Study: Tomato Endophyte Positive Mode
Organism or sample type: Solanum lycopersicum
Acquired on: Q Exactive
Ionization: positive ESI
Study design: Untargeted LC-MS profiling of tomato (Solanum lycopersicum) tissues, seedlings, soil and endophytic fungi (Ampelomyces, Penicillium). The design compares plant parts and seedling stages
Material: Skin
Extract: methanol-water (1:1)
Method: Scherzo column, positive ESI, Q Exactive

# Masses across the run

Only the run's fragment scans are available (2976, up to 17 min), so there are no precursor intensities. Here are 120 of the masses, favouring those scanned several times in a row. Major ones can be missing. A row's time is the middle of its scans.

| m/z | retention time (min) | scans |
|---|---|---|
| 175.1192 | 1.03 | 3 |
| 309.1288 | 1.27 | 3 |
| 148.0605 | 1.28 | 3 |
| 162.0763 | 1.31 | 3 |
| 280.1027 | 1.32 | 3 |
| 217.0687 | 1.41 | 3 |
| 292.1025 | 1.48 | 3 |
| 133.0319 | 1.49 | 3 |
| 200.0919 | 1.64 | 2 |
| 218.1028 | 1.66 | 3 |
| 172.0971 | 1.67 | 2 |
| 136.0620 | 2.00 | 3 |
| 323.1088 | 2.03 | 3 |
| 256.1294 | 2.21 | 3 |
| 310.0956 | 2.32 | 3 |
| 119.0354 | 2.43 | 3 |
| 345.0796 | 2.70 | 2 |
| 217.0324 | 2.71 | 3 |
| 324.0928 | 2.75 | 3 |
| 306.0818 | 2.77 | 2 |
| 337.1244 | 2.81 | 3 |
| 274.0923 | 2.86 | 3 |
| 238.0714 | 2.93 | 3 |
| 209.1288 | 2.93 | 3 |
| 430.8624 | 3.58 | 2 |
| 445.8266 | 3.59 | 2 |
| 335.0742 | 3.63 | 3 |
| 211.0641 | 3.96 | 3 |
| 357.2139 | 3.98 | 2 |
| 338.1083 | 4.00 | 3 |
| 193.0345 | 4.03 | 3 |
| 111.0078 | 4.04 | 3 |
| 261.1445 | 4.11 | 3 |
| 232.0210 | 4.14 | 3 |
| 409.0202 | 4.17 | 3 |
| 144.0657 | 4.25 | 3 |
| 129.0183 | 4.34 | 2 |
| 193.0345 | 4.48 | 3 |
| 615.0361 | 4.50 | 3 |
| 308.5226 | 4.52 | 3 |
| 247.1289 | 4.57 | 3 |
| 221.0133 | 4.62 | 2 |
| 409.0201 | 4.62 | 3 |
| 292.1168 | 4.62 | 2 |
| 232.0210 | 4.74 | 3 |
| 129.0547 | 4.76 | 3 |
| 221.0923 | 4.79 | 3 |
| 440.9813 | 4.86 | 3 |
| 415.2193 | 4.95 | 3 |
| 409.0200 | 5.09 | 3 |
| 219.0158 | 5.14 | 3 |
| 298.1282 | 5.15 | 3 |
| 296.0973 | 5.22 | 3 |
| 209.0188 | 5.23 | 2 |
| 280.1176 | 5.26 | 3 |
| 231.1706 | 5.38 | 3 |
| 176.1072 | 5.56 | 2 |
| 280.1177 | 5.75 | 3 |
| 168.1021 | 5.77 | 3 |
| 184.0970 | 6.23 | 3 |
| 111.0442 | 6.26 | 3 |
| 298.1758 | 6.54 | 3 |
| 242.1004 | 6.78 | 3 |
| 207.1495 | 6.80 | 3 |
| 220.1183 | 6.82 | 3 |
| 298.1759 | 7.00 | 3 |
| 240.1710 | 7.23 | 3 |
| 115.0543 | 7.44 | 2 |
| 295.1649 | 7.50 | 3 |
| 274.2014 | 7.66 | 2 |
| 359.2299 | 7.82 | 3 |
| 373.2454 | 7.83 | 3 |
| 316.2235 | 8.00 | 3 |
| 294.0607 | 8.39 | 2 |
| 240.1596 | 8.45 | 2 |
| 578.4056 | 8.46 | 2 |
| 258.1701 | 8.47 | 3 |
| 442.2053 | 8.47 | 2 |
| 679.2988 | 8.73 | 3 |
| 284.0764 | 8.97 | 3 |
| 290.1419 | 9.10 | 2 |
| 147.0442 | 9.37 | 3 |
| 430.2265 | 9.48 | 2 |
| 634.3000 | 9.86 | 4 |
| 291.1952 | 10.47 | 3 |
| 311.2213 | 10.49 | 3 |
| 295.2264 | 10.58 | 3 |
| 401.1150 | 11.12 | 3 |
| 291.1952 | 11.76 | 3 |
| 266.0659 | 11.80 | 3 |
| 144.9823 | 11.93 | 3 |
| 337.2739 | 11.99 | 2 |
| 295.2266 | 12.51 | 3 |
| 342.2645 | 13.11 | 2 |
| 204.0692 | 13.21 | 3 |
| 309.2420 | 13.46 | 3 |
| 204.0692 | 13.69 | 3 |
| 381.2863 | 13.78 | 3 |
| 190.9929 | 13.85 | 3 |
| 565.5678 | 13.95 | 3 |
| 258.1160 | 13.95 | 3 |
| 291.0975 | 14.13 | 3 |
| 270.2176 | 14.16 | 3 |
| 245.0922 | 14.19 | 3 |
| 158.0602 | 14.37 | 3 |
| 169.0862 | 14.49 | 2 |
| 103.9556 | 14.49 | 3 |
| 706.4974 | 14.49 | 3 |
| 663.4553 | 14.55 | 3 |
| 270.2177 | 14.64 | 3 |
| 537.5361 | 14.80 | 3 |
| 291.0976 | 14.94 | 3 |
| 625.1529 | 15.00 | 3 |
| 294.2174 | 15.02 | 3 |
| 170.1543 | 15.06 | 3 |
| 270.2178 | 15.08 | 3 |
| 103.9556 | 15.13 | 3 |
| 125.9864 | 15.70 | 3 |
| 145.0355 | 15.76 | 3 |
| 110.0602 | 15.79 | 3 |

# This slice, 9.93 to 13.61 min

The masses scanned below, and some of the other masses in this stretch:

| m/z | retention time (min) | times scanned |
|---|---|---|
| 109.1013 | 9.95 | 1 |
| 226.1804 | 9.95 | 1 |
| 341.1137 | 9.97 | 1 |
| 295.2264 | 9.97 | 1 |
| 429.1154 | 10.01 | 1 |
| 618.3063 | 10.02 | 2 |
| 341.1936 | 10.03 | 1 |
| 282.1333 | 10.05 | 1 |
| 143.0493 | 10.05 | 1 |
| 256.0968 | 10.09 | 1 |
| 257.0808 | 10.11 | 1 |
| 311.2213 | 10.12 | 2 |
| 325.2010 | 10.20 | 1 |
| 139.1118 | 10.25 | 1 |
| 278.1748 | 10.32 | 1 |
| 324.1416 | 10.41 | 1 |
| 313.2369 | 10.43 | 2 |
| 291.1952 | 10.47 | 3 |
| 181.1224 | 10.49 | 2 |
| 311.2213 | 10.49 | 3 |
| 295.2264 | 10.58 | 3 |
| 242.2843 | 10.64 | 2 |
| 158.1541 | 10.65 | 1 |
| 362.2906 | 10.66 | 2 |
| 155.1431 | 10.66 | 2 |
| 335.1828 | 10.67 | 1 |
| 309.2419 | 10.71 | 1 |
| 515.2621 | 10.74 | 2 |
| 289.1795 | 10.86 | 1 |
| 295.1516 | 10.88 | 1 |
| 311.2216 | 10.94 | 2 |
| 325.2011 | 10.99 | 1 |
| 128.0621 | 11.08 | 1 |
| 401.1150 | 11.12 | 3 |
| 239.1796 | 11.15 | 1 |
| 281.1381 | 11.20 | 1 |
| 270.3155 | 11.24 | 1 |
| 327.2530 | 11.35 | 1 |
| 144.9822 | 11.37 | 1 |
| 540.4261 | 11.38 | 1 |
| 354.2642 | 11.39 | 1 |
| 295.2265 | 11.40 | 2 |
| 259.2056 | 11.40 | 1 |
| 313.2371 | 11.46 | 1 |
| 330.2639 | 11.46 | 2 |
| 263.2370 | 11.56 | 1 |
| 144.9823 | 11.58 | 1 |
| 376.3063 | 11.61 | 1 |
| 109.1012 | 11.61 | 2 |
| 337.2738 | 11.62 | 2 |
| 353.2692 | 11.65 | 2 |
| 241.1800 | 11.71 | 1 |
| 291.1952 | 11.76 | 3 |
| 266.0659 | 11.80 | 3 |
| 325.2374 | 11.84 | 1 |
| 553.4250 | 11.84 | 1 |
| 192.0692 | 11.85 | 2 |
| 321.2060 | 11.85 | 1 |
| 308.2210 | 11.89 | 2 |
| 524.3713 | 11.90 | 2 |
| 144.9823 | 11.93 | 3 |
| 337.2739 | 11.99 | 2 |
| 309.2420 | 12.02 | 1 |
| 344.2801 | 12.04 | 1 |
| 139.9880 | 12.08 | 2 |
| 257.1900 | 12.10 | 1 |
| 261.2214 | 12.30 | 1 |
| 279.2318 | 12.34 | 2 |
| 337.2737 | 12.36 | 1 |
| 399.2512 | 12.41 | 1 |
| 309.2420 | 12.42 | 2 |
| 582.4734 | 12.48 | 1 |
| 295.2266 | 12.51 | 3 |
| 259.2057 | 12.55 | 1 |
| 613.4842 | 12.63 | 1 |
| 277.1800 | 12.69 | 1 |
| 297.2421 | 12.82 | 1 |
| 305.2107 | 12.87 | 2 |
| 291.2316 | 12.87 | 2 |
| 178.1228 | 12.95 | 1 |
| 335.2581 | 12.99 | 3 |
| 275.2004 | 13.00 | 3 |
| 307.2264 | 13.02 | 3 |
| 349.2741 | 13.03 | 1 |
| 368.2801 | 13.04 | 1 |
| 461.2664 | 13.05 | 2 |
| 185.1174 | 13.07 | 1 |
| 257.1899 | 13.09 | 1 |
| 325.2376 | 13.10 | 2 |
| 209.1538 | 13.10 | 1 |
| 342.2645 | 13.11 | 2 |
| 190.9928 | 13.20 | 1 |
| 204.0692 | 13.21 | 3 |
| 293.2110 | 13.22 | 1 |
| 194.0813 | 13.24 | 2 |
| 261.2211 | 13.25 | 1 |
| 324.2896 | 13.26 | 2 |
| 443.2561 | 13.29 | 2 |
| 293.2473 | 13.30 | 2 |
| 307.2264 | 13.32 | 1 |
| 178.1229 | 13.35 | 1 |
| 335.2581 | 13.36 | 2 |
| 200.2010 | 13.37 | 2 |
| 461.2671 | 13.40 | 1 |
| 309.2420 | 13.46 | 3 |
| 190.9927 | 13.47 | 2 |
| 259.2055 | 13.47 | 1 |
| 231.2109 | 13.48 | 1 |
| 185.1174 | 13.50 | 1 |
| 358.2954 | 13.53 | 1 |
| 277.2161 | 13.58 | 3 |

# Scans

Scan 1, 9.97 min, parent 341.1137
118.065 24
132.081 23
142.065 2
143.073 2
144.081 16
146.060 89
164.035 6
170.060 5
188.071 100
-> C18H17N2O5+; most likely C18H16N2O5 as [M+H]+. No structure assigned. (p = 1.00). Likely class: Carboxylic acids and derivatives.
Possible structures for C18H16N2O5 [M+H]+ (probability): O=C(O)c1ccc(O)c(NC(Cc2c[nH]c3ccccc23)C(=O)O)c1 21%; something else 79%
Peak formulas, by exact mass: 188.071 C11H10NO2+; 170.060 C11H8NO+; 164.035 C8H6NO3+; 146.060 C9H8NO+; 144.081 C10H10N+; 132.081 C9H10N+; 118.065 C8H8N+

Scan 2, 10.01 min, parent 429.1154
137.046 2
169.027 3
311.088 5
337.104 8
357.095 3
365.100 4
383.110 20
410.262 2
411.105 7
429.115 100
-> Ion formula probably C20H22NaO9+. (p = 0.82).
Peak formulas, by exact mass: 429.115 precursor; 411.105 C20H20NaO8+; 383.110 C19H20NaO7+; 365.100 C19H18NaO6+; 357.095 C17H18NaO7+; 337.104 C18H18NaO5+; 311.088 C16H16NaO5+; 169.027 C9H6NaO2+

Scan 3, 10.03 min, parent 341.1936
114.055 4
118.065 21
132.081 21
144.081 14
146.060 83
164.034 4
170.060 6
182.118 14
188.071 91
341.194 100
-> Low-mass fragments fit 144.081 C10H10N+, 132.081 C9H10N+, 118.065 C8H8N+.

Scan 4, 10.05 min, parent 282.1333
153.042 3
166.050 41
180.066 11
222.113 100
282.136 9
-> C14H20NO5+; most likely C14H19NO5 as [M+H]+. No structure assigned. (p = 0.88). Likely class: Carboxylic acids and derivatives.
Possible structures for C14H19NO5 [M+H]+ (probability): COC(=O)C(CC(C)C)Nc1cc(C(=O)O)ccc1O (in silico) 14%; something else 86%
Peak formulas, by exact mass: 282.136 precursor; 222.113 C12H16NO3+; 180.066 C9H10NO3+; 166.050 C8H8NO3+

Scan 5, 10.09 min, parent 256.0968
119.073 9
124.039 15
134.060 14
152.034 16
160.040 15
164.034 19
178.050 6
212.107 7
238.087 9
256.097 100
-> Ion formula C15H14NO3+; adduct and structure open. (p = 1.00).
Peak formulas, by exact mass: 256.097 precursor; 238.087 C15H12NO2+; 212.107 C14H14NO+; 178.050 C9H8NO3+; 164.034 C8H6NO3+; 160.040 C9H6NO2+; 152.034 C7H6NO3+; 134.060 C8H8NO+; 124.039 C6H6NO2+; 119.073 C8H9N+•

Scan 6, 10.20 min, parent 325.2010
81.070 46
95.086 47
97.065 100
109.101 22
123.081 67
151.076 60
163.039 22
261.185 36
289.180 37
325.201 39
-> Ion formula C18H29O5+; adduct and structure open. (p = 0.99).
Peak formulas, by exact mass: 325.201 precursor; 289.180 C18H25O3+; 261.185 C17H25O2+; 163.039 C9H7O3+; 151.076 C9H11O2+; 123.081 C8H11O+; 109.101 C8H13+; 97.065 C6H9O+; 95.086 C7H11+; 81.070 C6H9+

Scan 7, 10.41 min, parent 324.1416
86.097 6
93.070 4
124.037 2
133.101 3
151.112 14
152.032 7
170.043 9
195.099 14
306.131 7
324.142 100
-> C14H23NNaO6+; most likely C14H23NO6 as [M+Na]+. No structure assigned. (p = 0.86). Likely class: Carboxylic acids and derivatives. This ion alone may not settle the call.
Peak formulas, by exact mass: 324.142 precursor; 306.131 C14H21NNaO5+; 195.099 C9H16NaO3+; 170.043 C5H9NNaO4+; 152.032 C5H7NNaO3+; 151.112 C10H15O+; 133.101 C10H13+; 124.037 C4H7NNaO2+; 93.070 C7H9+; 86.097 C5H12N+

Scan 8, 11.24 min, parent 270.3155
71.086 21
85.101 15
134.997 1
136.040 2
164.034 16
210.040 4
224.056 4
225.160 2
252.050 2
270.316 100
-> Ion formula C18H40N+; adduct and structure open. (p = 1.00). Likely class: Organonitrogen compounds.
Peak formulas, by exact mass: 270.316 precursor; 85.101 C6H13+; 71.086 C5H11+

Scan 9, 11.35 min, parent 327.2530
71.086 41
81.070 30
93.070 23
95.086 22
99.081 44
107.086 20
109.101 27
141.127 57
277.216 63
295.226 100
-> C19H35O4+; most likely C19H34O4 as [M+H]+. No structure assigned. (p = 0.98). Likely class: Fatty Acyls.
Possible structures for C19H34O4 [M+H]+ (probability): CCCCCC(=O)CCCC(=O)CCCCCCCC(=O)OC (in silico) 12%; something else 88%
Peak formulas, by exact mass: 295.226 C18H31O3+; 277.216 C18H29O2+; 141.127 C9H17O+; 109.101 C8H13+; 107.086 C8H11+; 99.081 C6H11O+; 95.086 C7H11+; 93.070 C7H9+; 81.070 C6H9+; 71.086 C5H11+

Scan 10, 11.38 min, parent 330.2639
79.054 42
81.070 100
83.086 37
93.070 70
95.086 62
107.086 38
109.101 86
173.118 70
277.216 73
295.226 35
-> Ion formula C18H36NO4+; adduct and structure open. (p = 1.00).
Peak formulas, by exact mass: 295.226 C18H31O3+; 277.216 C18H29O2+; 173.118 C9H17O3+; 109.101 C8H13+; 107.086 C8H11+; 95.086 C7H11+; 93.070 C7H9+; 83.086 C6H11+; 81.070 C6H9+; 79.054 C6H7+

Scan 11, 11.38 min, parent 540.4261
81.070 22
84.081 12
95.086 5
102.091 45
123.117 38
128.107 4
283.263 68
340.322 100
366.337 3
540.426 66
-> Ion formula C31H58NO6+; adduct and structure open. (p = 0.99). Likely class: Fatty Acyls.
Peak formulas, by exact mass: 540.426 precursor; 340.322 C21H42NO2+; 283.263 C18H35O2+; 123.117 C9H15+; 102.091 C5H12NO+; 95.086 C7H11+; 84.081 C5H10N+; 81.070 C6H9+

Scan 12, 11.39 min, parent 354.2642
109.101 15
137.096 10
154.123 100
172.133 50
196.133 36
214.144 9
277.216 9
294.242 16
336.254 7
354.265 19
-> Ion formula C20H36NO4+; adduct and structure open. (p = 0.98).
Peak formulas, by exact mass: 354.265 precursor; 336.254 C20H34NO3+; 294.242 C18H32NO2+; 277.216 C18H29O2+; 214.144 C11H20NO3+; 196.133 C11H18NO2+; 172.133 C9H18NO2+; 154.123 C9H16NO+; 137.096 C9H13O+; 109.101 C8H13+

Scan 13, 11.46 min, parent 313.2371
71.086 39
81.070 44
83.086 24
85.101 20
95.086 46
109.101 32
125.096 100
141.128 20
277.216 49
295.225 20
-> Tentatively the lipid FA 18:2;O2 (C18H32O4, [M+H]+). (p = 0.83).
Peak formulas, by exact mass: 277.216 C18H29O2+; 141.128 C9H17O+; 125.096 C8H13O+; 109.101 C8H13+; 95.086 C7H11+; 85.101 C6H13+; 83.086 C6H11+; 81.070 C6H9+; 71.086 C5H11+

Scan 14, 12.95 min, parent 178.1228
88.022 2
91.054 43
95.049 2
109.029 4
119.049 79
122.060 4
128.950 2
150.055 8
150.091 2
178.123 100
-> Ion formula C11H16NO+; adduct and structure open. (p = 1.00).
Peak formulas, by exact mass: 178.123 precursor; 122.060 C7H8NO+; 119.049 C8H7O+; 91.054 C7H7+

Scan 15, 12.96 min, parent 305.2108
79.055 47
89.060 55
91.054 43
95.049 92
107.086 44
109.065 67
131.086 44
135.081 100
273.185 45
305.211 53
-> Ion formula C19H29O3+; adduct and structure open. (p = 0.99).
Possible structures for C19H28O3 [M+H]+ (probability): CCC#CCC1C(=O)C=CC1CCCCCCCC(=O)OC 10%; methyl 12-hexa-1,3-dienoxydodeca-6,9,11-trienoate, CCC=CC=COC=CC=CCC=CCCCCC(=O)OC 4%; something else 86%
Peak formulas, by exact mass: 305.211 precursor; 273.185 C18H25O2+; 135.081 C9H11O+; 131.086 C10H11+; 109.065 C7H9O+; 107.086 C8H11+; 95.049 C6H7O+; 91.054 C7H7+; 79.055 C6H7+

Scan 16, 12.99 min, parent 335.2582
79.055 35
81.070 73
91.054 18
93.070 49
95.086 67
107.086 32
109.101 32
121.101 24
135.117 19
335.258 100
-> Ion formula C21H35O3+; adduct and structure open. (p = 1.00).
Peak formulas, by exact mass: 335.258 precursor; 135.117 C10H15+; 121.101 C9H13+; 109.101 C8H13+; 107.086 C8H11+; 95.086 C7H11+; 93.070 C7H9+; 91.054 C7H7+; 81.070 C6H9+; 79.055 C6H7+

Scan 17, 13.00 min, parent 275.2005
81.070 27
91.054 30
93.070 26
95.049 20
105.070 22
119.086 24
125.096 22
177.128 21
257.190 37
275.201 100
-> Ion formula C18H27O2+; adduct and structure open. (p = 1.00).
Peak formulas, by exact mass: 275.201 precursor; 257.190 C18H25O+; 177.128 C12H17O+; 125.096 C8H13O+; 119.086 C9H11+; 105.070 C8H9+; 95.049 C6H7O+; 93.070 C7H9+; 91.054 C7H7+; 81.070 C6H9+

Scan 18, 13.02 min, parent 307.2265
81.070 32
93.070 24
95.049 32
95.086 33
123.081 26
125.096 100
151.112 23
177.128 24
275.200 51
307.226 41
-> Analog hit: FA 18:3;O2 | [M+H-H2O]+ | delta +14.0157 | +CH2. That gives C19H31O3+. The link is tentative.
Peak formulas, by exact mass: 307.226 precursor; 275.200 C18H27O2+; 177.128 C12H17O+; 151.112 C10H15O+; 125.096 C8H13O+; 123.081 C8H11O+; 95.086 C7H11+; 95.049 C6H7O+; 93.070 C7H9+; 81.070 C6H9+

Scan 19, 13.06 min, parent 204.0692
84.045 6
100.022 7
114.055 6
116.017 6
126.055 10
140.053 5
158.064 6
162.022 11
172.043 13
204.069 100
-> Ion formula C8H14NO3S+; adduct and structure open. (p = 0.95).
Peak formulas, by exact mass: 204.069 precursor; 172.043 C7H10NO2S+; 162.022 C5H8NO3S+; 158.064 C7H12NOS+; 140.053 C7H10NS+; 126.055 C6H8NO2+; 116.017 C4H6NOS+; 114.055 C5H8NO2+; 100.022 C4H6NS+; 84.045 C4H6NO+

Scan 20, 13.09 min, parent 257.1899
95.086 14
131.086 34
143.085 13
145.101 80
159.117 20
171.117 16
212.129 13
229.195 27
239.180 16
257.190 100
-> Ion formula C18H25O+; adduct and structure open. (p = 1.00).
Peak formulas, by exact mass: 257.190 precursor; 239.180 C18H23+; 229.195 C17H25+; 171.117 C13H15+; 159.117 C12H15+; 145.101 C11H13+; 143.085 C11H11+; 131.086 C10H11+; 95.086 C7H11+

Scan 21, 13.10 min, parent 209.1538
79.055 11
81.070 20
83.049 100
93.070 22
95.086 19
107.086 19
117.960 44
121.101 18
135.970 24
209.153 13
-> Ion formula C13H21O2+; adduct and structure open. (p = 1.00).
Peak formulas, by exact mass: 209.153 precursor; 121.101 C9H13+; 107.086 C8H11+; 95.086 C7H11+; 93.070 C7H9+; 83.049 C5H7O+; 81.070 C6H9+; 79.055 C6H7+

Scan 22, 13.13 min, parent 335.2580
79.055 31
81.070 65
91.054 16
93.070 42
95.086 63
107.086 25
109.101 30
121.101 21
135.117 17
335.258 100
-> Ion formula C21H35O3+; adduct and structure open. (p = 1.00).
Peak formulas, by exact mass: 335.258 precursor; 135.117 C10H15+; 121.101 C9H13+; 109.101 C8H13+; 107.086 C8H11+; 95.086 C7H11+; 93.070 C7H9+; 91.054 C7H7+; 81.070 C6H9+; 79.055 C6H7+

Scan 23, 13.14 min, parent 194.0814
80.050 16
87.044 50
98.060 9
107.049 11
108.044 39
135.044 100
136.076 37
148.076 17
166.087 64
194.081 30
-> Ion formula C10H12NO3+; adduct and structure open. (p = 0.99).
Peak formulas, by exact mass: 194.081 precursor; 166.087 C9H12NO2+; 148.076 C9H10NO+; 136.076 C8H10NO+; 135.044 C8H7O2+; 108.044 C6H6NO+; 107.049 C7H7O+; 98.060 C5H8NO+; 87.044 C4H7O2+; 80.050 C5H6N+

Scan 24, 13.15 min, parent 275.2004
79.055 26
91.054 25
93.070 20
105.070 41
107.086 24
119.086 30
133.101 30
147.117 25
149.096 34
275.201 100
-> Ion formula C18H27O2+; adduct and structure open. (p = 1.00). Likely class: Fatty Acyls.
Peak formulas, by exact mass: 275.201 precursor; 149.096 C10H13O+; 147.117 C11H15+; 133.101 C10H13+; 119.086 C9H11+; 107.086 C8H11+; 105.070 C8H9+; 93.070 C7H9+; 91.054 C7H7+; 79.055 C6H7+

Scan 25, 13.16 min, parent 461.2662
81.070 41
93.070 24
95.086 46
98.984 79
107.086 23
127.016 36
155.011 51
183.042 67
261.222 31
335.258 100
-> C23H42O7P+; most likely C23H41O7P as [M+H]+. No structure assigned. (p = 0.99). Likely class: Glycerophospholipids.
Possible structures for C23H41O7P [M+H]+ (probability): CCC=CCC=CCC=CCCCCCCCC(=O)OCC(O)COP(=O)(O)OCC 43%; CCC=CCC=CCC=CCCCCCCCC(=O)OC(CO)COP(=O)(O)OCC (in silico) 4%; something else 53%
Peak formulas, by exact mass: 335.258 C21H35O3+; 261.222 C18H29O+; 183.042 C5H12O5P+; 155.011 C3H8O5P+; 127.016 C2H8O4P+; 107.086 C8H11+; 98.984 H4O4P+; 95.086 C7H11+; 93.070 C7H9+; 81.070 C6H9+

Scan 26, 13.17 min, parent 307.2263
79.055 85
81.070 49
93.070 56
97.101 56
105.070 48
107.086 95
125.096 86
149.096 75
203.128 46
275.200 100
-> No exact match. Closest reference: FA 18:2;O3 ([M+H-2H2O]+ 293.2111), shifted by +14.0157 (+CH2). Ion formula C19H31O3+. Reads as one more CH2 (methylated form or homolog). The formula is firmer than the structure.
Peak formulas, by exact mass: 275.200 C18H27O2+; 149.096 C10H13O+; 125.096 C8H13O+; 107.086 C8H11+; 105.070 C8H9+; 97.101 C7H13+; 93.070 C7H9+; 81.070 C6H9+; 79.055 C6H7+

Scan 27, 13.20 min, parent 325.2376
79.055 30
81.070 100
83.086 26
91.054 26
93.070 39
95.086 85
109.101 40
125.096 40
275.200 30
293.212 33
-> Ion formula C19H33O4+; adduct and structure open. (p = 1.00).
Peak formulas, by exact mass: 293.212 C18H29O3+; 275.200 C18H27O2+; 125.096 C8H13O+; 109.101 C8H13+; 95.086 C7H11+; 93.070 C7H9+; 91.054 C7H7+; 83.086 C6H11+; 81.070 C6H9+; 79.055 C6H7+

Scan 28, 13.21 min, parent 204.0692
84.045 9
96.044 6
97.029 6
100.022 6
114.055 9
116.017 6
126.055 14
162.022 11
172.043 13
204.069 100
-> Ion formula C8H14NO3S+; adduct and structure open. (p = 0.95).
Peak formulas, by exact mass: 204.069 precursor; 172.043 C7H10NO2S+; 162.022 C5H8NO3S+; 126.055 C6H8NO2+; 116.017 C4H6NOS+; 114.055 C5H8NO2+; 100.022 C4H6NS+; 97.029 C5H5O2+; 96.044 C5H6NO+; 84.045 C4H6NO+

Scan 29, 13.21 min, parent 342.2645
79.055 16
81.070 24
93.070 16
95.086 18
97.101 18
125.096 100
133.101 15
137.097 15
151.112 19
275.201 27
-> Ion formula C19H36NO4+; adduct and structure open. (p = 0.99). Likely class: Fatty Acyls.
Peak formulas, by exact mass: 275.201 C18H27O2+; 151.112 C10H15O+; 137.097 C9H13O+; 133.101 C10H13+; 125.096 C8H13O+; 97.101 C7H13+; 95.086 C7H11+; 93.070 C7H9+; 81.070 C6H9+; 79.055 C6H7+

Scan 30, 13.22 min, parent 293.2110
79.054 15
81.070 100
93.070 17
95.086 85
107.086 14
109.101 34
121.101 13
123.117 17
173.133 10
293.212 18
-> Ion formula C18H29O3+; adduct and structure open. (p = 1.00). Likely class: Fatty Acyls.
Peak formulas, by exact mass: 293.212 precursor; 173.133 C13H17+; 123.117 C9H15+; 121.101 C9H13+; 109.101 C8H13+; 107.086 C8H11+; 95.086 C7H11+; 93.070 C7H9+; 81.070 C6H9+; 79.054 C6H7+

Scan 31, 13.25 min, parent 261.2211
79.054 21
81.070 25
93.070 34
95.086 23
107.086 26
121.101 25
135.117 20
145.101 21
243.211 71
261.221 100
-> Ion formula C18H29O+; adduct and structure open. (p = 1.00). Likely class: Fatty Acyls.
Peak formulas, by exact mass: 261.221 precursor; 243.211 C18H27+; 145.101 C11H13+; 135.117 C10H15+; 121.101 C9H13+; 107.086 C8H11+; 95.086 C7H11+; 93.070 C7H9+; 81.070 C6H9+; 79.054 C6H7+

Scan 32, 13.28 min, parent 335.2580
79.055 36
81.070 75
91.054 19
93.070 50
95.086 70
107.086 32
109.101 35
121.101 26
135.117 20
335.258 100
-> Ion formula C21H35O3+; adduct and structure open. (p = 1.00).
Peak formulas, by exact mass: 335.258 precursor; 135.117 C10H15+; 121.101 C9H13+; 109.101 C8H13+; 107.086 C8H11+; 95.086 C7H11+; 93.070 C7H9+; 91.054 C7H7+; 81.070 C6H9+; 79.055 C6H7+

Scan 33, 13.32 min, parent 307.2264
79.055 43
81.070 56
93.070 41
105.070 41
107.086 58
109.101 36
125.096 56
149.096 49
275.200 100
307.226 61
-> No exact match. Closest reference: FA 18:2;O3 ([M+H-2H2O]+ 293.2111), shifted by +14.0157 (+CH2). Ion formula C19H31O3+. Probably one more CH2 (methylated form or homolog); the site is not known. The formula is firmer than the structure.
Peak formulas, by exact mass: 307.226 precursor; 275.200 C18H27O2+; 149.096 C10H13O+; 125.096 C8H13O+; 109.101 C8H13+; 107.086 C8H11+; 105.070 C8H9+; 93.070 C7H9+; 81.070 C6H9+; 79.055 C6H7+

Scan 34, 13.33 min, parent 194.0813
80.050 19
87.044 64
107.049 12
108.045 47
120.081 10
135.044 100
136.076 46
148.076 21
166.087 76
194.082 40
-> Ion formula C10H12NO3+; adduct and structure open. (p = 0.99).
Peak formulas, by exact mass: 194.082 precursor; 166.087 C9H12NO2+; 148.076 C9H10NO+; 136.076 C8H10NO+; 135.044 C8H7O2+; 120.081 C8H10N+; 108.045 C6H6NO+; 107.049 C7H7O+; 87.044 C4H7O2+; 80.050 C5H6N+

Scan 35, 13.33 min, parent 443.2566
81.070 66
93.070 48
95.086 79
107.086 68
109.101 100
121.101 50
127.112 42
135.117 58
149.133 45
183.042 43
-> Ion formula C23H40O6P+; adduct and structure open. This ion alone may not settle the call. (p = 0.96).
Peak formulas, by exact mass: 183.042 C5H12O5P+; 149.133 C11H17+; 135.117 C10H15+; 127.112 C8H15O+; 121.101 C9H13+; 109.101 C8H13+; 107.086 C8H11+; 95.086 C7H11+; 93.070 C7H9+; 81.070 C6H9+

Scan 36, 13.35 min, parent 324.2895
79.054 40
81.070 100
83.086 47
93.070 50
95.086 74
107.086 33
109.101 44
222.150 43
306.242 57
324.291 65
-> Ion formula C20H38NO2+; adduct and structure open. (p = 0.98).
Peak formulas, by exact mass: 324.291 precursor; 109.101 C8H13+; 107.086 C8H11+; 95.086 C7H11+; 93.070 C7H9+; 83.086 C6H11+; 81.070 C6H9+; 79.054 C6H7+

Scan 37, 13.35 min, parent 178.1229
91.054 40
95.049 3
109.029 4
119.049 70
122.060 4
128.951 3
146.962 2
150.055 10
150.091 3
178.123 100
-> Ion formula C11H16NO+; adduct and structure open. (p = 1.00).
Peak formulas, by exact mass: 178.123 precursor; 150.091 C9H12NO+; 122.060 C7H8NO+; 119.049 C8H7O+; 91.054 C7H7+

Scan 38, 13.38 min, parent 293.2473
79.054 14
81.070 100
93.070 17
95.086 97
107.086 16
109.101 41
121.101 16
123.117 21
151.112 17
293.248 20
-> C19H33O2+; most likely C19H32O2 as [M+H]+. No structure assigned. (p = 0.93). Likely class: Fatty Acyls.
Peak formulas, by exact mass: 293.248 precursor; 151.112 C10H15O+; 123.117 C9H15+; 121.101 C9H13+; 109.101 C8H13+; 107.086 C8H11+; 95.086 C7H11+; 93.070 C7H9+; 81.070 C6H9+; 79.054 C6H7+

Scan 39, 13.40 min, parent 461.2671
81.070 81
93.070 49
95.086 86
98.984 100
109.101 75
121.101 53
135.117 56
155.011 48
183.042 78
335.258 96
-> C23H42O7P+; most likely C23H41O7P as [M+H]+. No structure assigned. (p = 0.99). Likely class: Glycerophospholipids.
Possible structures for C23H41O7P [M+H]+ (probability): CCC=CCC=CCC=CCCCCCCCC(=O)OCC(O)COP(=O)(O)OCC 43%; CCC=CCC=CCC=CCCCCCCCC(=O)OC(CO)COP(=O)(O)OCC (in silico) 4%; something else 53%
Peak formulas, by exact mass: 335.258 C21H35O3+; 183.042 C5H12O5P+; 155.011 C3H8O5P+; 135.117 C10H15+; 121.101 C9H13+; 109.101 C8H13+; 98.984 H4O4P+; 95.086 C7H11+; 93.070 C7H9+; 81.070 C6H9+

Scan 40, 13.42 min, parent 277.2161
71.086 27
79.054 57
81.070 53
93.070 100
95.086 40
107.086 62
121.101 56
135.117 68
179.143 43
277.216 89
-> Ion formula C18H29O2+; adduct and structure open. (p = 1.00).
Peak formulas, by exact mass: 277.216 precursor; 179.143 C12H19O+; 135.117 C10H15+; 121.101 C9H13+; 107.086 C8H11+; 95.086 C7H11+; 93.070 C7H9+; 81.070 C6H9+; 79.054 C6H7+; 71.086 C5H11+

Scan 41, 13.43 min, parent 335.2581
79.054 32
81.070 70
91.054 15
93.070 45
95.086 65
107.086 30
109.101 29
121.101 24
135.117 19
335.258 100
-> Ion formula C21H35O3+; adduct and structure open. (p = 1.00).
Peak formulas, by exact mass: 335.258 precursor; 135.117 C10H15+; 121.101 C9H13+; 109.101 C8H13+; 107.086 C8H11+; 95.086 C7H11+; 93.070 C7H9+; 91.054 C7H7+; 81.070 C6H9+; 79.054 C6H7+

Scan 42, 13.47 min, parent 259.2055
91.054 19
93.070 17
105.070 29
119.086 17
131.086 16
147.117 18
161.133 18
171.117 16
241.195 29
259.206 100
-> Ion formula C18H27O+; adduct and structure open. (p = 1.00). Likely class: Fatty Acyls.
Peak formulas, by exact mass: 259.206 precursor; 241.195 C18H25+; 171.117 C13H15+; 161.133 C12H17+; 147.117 C11H15+; 131.086 C10H11+; 119.086 C9H11+; 105.070 C8H9+; 93.070 C7H9+; 91.054 C7H7+

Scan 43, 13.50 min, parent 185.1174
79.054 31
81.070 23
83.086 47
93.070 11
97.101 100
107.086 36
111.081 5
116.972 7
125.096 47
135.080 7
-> [M+H-H2O]+ of C10H18O4; best candidate, uncertain: COC(=O)CCCCCCCC(=O)O. (p = 0.59).
Possible structures for C10H18O4 [M+H-H2O]+ (probability): COC(=O)CCCCCCCC(=O)O 59%; Sebacic acid, O=C(O)CCCCCCCCC(=O)O 6%; something else 35%
Peak formulas, by exact mass: 135.080 C9H11O+; 125.096 C8H13O+; 111.081 C7H11O+; 107.086 C8H11+; 97.101 C7H13+; 93.070 C7H9+; 83.086 C6H11+; 81.070 C6H9+; 79.054 C6H7+

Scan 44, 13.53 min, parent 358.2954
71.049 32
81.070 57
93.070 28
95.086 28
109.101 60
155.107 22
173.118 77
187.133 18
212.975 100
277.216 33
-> Ion formula C20H40NO4+; adduct and structure open. (p = 0.99).
Peak formulas, by exact mass: 277.216 C18H29O2+; 187.133 C10H19O3+; 173.118 C9H17O3+; 155.107 C9H15O2+; 109.101 C8H13+; 95.086 C7H11+; 93.070 C7H9+; 81.070 C6H9+; 71.049 C4H7O+

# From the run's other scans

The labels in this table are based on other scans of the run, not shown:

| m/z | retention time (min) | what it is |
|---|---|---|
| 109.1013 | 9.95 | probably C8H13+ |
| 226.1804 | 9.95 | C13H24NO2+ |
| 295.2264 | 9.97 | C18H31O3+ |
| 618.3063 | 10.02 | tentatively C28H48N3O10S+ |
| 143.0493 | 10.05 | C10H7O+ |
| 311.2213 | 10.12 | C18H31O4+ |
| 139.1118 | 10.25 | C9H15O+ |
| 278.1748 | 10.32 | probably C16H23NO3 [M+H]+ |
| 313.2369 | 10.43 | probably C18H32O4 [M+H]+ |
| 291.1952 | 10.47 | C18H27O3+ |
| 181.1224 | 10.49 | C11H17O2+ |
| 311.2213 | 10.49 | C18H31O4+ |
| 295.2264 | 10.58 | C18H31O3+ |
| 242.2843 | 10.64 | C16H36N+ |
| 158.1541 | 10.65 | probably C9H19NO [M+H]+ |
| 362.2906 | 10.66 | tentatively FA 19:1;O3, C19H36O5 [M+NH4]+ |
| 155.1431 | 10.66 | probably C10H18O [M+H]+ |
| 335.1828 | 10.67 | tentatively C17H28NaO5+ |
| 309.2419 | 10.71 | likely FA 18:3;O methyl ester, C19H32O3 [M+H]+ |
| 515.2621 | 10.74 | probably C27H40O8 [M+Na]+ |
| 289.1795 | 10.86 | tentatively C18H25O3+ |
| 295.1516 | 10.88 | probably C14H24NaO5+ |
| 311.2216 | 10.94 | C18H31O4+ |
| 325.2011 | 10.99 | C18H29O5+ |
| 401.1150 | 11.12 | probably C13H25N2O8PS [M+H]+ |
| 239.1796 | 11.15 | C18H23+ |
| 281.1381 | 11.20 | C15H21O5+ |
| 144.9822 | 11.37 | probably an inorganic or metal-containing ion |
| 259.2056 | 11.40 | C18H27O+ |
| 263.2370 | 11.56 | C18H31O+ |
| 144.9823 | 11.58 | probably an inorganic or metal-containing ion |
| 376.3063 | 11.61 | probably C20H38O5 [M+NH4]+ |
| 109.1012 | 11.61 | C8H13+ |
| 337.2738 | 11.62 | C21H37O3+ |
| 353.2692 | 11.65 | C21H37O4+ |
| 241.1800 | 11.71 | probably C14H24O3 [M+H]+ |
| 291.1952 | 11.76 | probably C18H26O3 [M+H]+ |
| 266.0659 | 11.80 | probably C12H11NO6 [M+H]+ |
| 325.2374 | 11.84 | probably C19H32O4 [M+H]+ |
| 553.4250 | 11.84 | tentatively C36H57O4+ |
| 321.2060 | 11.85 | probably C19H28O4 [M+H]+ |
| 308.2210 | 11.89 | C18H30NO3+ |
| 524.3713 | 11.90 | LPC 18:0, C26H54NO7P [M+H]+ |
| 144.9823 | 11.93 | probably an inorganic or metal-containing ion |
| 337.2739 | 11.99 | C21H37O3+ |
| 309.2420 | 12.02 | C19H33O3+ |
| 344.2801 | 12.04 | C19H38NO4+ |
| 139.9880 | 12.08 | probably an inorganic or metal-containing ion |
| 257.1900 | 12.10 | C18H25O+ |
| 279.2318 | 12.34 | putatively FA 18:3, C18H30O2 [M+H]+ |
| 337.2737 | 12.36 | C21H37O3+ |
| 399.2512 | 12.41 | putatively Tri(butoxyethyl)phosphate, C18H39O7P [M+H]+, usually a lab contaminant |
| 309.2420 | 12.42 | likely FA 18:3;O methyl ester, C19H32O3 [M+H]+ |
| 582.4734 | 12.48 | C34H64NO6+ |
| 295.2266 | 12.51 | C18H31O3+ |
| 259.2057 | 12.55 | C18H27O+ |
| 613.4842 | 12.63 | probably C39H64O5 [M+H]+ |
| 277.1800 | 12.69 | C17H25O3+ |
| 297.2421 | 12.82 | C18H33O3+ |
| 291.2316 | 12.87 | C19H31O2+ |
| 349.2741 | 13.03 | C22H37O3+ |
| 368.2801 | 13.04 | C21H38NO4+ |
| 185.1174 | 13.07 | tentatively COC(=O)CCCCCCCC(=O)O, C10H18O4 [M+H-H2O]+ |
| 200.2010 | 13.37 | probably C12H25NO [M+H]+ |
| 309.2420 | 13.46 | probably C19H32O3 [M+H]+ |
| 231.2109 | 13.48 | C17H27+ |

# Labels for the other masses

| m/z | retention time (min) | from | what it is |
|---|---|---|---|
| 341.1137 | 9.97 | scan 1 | probably C18H16N2O5 [M+H]+ |
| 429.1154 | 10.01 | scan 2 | tentatively C20H22NaO9+ |
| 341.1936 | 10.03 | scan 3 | unassigned |
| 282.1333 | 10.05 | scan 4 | probably C14H19NO5 [M+H]+ |
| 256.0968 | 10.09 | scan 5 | C15H14NO3+ |
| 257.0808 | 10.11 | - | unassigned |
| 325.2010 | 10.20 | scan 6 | C18H29O5+ |
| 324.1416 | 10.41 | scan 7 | probably C14H23NO6 [M+Na]+ |
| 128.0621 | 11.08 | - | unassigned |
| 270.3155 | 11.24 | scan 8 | C18H40N+ |
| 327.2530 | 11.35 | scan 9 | probably C19H34O4 [M+H]+ |
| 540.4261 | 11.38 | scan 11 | C31H58NO6+ |
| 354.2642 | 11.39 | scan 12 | C20H36NO4+ |
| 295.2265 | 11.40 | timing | probably [M+H-H2O]+ of the molecule that gives 313.2371 (tentatively FA 18:2;O2) |
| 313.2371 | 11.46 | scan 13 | tentatively FA 18:2;O2, C18H32O4 [M+H]+ |
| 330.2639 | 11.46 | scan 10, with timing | probably [M+NH4]+ of the molecule that gives 313.2371 (tentatively FA 18:2;O2) |
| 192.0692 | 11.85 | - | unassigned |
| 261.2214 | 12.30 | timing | probably [M+H-H2O]+ of the molecule that gives 279.2318 (putatively FA 18:3) |
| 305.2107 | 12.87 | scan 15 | C19H29O3+ |
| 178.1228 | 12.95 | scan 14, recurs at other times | C11H16NO+ (perhaps background, or a peak's tail) |
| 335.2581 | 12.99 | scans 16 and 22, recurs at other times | C21H35O3+ (perhaps background, or a peak's tail) |
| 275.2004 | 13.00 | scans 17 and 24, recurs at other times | C18H27O2+ (perhaps background, or a peak's tail) |
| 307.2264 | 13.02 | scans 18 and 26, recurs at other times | C19H31O3+ (perhaps background, or a peak's tail) |
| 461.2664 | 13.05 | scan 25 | probably C23H41O7P [M+H]+ |
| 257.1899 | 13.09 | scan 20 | C18H25O+ |
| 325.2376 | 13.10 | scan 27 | C19H33O4+ |
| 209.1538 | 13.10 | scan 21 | C13H21O2+ |
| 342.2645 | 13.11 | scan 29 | C19H36NO4+ |
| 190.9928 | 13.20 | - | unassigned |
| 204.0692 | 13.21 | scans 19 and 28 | C8H14NO3S+ |
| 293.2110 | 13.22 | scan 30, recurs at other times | C18H29O3+ (perhaps background, or a peak's tail) |
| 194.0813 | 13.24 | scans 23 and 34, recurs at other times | C10H12NO3+ (perhaps background, or a peak's tail) |
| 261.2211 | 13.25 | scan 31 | C18H29O+ |
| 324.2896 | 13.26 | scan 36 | C20H38NO2+ |
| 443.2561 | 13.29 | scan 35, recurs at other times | probably C23H40O6P+ (perhaps background, or a peak's tail) |
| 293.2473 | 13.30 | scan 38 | probably C19H32O2 [M+H]+ |
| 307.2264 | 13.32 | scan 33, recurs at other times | C19H31O3+ (perhaps background, or a peak's tail) |
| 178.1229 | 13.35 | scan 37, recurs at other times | C11H16NO+ (perhaps background, or a peak's tail) |
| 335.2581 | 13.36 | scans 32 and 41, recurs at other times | C21H35O3+ (perhaps background, or a peak's tail) |
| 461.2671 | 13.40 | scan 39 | probably C23H41O7P [M+H]+ |
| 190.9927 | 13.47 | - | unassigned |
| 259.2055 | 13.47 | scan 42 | C18H27O+ |
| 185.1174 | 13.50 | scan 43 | tentatively COC(=O)CCCCCCCC(=O)O, C10H18O4 [M+H-H2O]+ |
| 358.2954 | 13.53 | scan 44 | C20H40NO4+ |
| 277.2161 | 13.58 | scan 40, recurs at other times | C18H29O2+ (perhaps background, or a peak's tail) |

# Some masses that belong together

- At 11.46 min, 3 masses probably come from one molecule, tentatively FA 18:2;O2 (C18H32O4): 313.2371 [M+H]+, 330.2639 [M+NH4]+ and 295.2265 [M+H-H2O]+.
- At 12.34 min, 2 masses probably come from one molecule, putatively FA 18:3 (C18H30O2): 279.2318 [M+H]+ and 261.2214 [M+H-H2O]+.